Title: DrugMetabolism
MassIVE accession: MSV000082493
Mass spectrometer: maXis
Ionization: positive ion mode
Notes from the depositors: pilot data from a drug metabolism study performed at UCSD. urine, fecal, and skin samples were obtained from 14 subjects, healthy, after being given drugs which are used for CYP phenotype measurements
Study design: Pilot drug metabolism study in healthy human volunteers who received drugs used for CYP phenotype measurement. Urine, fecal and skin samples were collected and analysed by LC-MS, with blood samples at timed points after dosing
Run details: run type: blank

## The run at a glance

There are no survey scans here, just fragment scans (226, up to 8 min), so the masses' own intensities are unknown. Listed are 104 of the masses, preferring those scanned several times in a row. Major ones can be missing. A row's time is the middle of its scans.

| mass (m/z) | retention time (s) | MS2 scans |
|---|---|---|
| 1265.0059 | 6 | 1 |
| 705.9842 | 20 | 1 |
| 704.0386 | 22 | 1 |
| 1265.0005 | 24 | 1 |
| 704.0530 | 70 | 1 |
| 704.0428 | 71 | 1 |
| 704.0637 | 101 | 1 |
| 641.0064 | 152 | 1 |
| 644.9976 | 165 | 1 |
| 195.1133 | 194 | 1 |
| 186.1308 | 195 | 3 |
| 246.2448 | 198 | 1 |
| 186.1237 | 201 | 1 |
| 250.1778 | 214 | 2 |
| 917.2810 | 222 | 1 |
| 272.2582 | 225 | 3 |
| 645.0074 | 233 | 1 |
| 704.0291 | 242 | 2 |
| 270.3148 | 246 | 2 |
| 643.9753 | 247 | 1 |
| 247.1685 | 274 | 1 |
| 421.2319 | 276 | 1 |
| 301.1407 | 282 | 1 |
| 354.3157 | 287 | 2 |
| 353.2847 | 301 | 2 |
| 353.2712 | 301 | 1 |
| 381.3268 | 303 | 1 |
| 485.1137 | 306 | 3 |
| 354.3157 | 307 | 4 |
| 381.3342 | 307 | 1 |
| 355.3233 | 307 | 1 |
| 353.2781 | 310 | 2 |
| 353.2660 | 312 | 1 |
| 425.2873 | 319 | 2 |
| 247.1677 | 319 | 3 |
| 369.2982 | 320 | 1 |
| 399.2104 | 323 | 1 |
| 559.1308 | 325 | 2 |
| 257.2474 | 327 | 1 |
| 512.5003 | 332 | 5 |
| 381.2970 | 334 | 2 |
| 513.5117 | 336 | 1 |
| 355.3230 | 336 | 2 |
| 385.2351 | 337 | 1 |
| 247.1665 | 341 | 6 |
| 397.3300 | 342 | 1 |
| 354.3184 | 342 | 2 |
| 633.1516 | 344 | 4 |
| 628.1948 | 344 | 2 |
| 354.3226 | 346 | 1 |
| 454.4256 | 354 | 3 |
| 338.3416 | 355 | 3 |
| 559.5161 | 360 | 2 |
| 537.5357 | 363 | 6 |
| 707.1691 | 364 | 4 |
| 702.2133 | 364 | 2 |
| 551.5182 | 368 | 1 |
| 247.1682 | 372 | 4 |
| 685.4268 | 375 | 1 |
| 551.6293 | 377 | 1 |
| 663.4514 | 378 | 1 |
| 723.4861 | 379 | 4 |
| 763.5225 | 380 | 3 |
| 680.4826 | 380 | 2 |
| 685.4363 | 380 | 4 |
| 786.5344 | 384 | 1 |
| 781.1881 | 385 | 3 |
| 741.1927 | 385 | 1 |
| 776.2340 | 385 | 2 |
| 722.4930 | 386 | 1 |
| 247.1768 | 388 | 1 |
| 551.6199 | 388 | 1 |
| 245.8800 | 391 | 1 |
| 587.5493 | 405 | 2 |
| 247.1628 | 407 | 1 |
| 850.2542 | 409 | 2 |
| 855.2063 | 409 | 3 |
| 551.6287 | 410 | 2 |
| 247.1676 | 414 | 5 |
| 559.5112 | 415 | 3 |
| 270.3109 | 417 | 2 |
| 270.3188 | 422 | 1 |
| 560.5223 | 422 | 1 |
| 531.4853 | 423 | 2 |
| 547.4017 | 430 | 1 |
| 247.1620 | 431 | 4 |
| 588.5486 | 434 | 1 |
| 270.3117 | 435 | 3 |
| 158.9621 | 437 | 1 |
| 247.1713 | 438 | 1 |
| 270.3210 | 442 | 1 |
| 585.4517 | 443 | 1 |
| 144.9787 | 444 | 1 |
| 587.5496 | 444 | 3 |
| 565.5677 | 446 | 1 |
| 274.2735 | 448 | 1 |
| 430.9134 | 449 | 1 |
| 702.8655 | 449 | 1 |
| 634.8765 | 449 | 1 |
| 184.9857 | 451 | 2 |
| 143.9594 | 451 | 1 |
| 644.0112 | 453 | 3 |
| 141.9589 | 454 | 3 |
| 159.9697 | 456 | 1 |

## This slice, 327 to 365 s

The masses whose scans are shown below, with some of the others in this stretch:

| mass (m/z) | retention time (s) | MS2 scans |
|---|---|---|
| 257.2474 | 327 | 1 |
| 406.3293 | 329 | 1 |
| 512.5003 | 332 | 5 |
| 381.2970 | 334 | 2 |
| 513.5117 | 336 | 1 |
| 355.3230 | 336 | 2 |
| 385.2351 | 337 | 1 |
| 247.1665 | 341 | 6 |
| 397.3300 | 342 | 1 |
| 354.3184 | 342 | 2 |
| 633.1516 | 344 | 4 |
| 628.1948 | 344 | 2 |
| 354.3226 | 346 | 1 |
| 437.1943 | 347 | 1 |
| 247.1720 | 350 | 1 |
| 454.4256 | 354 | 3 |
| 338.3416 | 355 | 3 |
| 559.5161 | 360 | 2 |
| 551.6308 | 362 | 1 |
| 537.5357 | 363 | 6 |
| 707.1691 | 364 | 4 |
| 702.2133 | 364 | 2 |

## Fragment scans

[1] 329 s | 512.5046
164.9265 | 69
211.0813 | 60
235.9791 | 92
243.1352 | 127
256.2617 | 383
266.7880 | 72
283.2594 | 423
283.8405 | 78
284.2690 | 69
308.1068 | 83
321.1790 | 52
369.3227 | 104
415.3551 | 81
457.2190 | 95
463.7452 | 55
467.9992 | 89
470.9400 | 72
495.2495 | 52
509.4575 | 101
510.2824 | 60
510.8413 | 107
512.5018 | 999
Tentative composition C32H66NO3+.

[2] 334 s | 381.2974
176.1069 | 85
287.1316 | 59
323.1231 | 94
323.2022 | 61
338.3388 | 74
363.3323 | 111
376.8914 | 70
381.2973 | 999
Ion formula C21H42NaO4+; adduct and structure open. This ion alone may not settle the call.

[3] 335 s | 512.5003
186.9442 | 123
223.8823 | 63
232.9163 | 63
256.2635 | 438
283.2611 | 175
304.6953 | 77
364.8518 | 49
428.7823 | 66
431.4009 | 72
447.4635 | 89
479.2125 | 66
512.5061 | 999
Tentative formulas, best first: C32H66NO3+ 0.13.

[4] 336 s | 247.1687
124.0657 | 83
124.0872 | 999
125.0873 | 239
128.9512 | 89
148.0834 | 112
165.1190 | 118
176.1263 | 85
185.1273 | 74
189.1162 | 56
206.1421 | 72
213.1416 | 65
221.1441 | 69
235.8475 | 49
Tentative composition C12H19N6+. A better scan would help confirm this. (p = 0.82).
Annotated peaks: 124.0872 C6H10N3+

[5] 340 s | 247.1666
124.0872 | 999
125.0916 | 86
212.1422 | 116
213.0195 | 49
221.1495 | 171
Tentative composition C12H19N6+. A better scan would help confirm this. (p = 0.90).
Annotated peaks: 221.1495 C10H17N6+; 124.0872 C6H10N3+

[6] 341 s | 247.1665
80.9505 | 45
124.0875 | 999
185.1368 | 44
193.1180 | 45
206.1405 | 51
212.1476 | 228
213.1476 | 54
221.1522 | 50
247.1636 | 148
Tentative composition C12H19N6+. A better scan would help confirm this. (p = 0.90).
Annotated peaks: 247.1636 precursor; 221.1522 C10H17N6+; 206.1405 C10H16N5+; 193.1180 C8H13N6+; 124.0875 C6H10N3+

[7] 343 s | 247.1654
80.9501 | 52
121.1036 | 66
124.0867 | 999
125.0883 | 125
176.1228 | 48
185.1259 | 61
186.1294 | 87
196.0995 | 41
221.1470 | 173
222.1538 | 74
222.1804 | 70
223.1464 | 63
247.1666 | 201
Tentative composition C12H19N6+. (p = 0.84).
Annotated peaks: 247.1666 precursor; 124.0867 C6H10N3+

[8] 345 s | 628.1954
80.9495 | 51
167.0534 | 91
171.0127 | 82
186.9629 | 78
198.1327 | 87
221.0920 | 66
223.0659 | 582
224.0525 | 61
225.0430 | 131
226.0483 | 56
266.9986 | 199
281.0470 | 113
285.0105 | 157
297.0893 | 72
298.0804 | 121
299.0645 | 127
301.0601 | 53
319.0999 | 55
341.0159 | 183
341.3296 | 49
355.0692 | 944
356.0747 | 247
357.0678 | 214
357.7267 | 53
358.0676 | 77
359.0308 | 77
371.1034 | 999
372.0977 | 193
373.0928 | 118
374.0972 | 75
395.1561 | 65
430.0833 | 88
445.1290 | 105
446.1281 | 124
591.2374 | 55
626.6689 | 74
Likely siloxane background ion. (p = 0.95)

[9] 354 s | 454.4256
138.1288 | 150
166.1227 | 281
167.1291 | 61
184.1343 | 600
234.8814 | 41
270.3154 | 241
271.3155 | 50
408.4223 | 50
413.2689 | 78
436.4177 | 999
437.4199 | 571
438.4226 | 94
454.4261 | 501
Ion formula C28H56NO3+; adduct and structure open. (p = 1.00). Likely class: Fatty Acyls.
Annotated peaks: 454.4261 precursor; 408.4223 C27H54NO+; 270.3154 C18H40N+; 184.1343 C10H18NO2+; 166.1227 C10H16NO+; 138.1288 C9H16N+

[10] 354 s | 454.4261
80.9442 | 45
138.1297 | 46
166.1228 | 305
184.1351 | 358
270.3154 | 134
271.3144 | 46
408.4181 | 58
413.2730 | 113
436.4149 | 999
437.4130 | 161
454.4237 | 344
Tentative composition C28H56NO3+. A better scan would help confirm this. (p = 0.84).
Annotated peaks: 454.4237 precursor; 436.4149 C28H54NO2+; 408.4181 C27H54NO+; 270.3154 C18H40N+; 166.1228 C10H16NO+

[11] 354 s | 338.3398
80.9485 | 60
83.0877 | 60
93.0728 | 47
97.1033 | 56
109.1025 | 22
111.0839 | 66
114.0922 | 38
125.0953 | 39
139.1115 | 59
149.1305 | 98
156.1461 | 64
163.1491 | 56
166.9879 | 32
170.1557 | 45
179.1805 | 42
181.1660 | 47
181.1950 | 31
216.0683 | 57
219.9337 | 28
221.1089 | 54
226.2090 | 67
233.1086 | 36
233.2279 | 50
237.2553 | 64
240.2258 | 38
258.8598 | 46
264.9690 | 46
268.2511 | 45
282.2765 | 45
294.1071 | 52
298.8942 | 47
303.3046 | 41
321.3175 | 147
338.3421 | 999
Tentative composition C22H44NO+.

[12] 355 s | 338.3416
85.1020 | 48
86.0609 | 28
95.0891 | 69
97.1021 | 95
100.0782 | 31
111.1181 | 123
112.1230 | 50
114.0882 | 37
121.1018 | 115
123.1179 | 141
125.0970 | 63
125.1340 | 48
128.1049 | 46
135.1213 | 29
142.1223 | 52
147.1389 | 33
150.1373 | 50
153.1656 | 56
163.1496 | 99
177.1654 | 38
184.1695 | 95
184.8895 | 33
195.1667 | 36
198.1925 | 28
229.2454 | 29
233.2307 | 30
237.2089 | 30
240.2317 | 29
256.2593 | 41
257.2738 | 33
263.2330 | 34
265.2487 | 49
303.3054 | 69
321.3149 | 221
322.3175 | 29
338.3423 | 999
Likely the lipid FA 22:1 amide (C22H43NO, [M+H]+). (p = 0.75).
Annotated peaks: 338.3423 precursor; 321.3149 C22H41O+; 303.3054 C22H39+; 265.2487 C18H33O+; 240.2317 C15H30NO+; 184.1695 C11H22NO+; 142.1223 C8H16NO+; 128.1049 C7H14NO+; 125.0970 C8H13O+; 123.1179 C9H15+; 121.1018 C9H13+; 97.1021 C7H13+; 86.0609 C4H8NO+; 85.1020 C6H13+

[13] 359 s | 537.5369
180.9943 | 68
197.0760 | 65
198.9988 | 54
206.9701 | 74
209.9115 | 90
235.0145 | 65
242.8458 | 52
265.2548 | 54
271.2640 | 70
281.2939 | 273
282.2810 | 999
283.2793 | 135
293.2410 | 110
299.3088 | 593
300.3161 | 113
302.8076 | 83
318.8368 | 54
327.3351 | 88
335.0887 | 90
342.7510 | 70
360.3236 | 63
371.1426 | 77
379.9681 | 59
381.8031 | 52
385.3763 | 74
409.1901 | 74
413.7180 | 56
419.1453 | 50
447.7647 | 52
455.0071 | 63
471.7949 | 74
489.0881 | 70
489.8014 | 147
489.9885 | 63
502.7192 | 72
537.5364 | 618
Ion formula C34H69N2O2+; adduct and structure open. A better scan would help confirm this.

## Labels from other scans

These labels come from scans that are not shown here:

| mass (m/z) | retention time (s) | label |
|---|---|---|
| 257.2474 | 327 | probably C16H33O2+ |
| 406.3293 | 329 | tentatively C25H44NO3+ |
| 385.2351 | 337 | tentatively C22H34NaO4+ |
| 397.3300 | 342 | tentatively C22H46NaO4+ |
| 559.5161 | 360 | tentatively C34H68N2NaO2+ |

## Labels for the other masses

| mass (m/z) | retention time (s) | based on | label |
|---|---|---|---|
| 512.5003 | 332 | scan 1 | tentatively C32H66NO3+ |
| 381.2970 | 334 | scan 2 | probably C21H42NaO4+ |
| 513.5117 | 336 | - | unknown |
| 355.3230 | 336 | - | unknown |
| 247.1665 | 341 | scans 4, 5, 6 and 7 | tentatively C12H19N6+ |
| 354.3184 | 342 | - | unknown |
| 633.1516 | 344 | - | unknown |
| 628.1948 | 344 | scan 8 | probably a siloxane background ion |
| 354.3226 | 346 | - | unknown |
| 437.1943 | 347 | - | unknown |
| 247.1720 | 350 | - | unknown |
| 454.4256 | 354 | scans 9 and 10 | C28H56NO3+ |
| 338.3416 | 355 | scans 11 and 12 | likely FA 22:1 amide, C22H43NO [M+H]+, usually a lab contaminant |
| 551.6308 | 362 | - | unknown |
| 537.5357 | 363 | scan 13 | probably C34H69N2O2+ |
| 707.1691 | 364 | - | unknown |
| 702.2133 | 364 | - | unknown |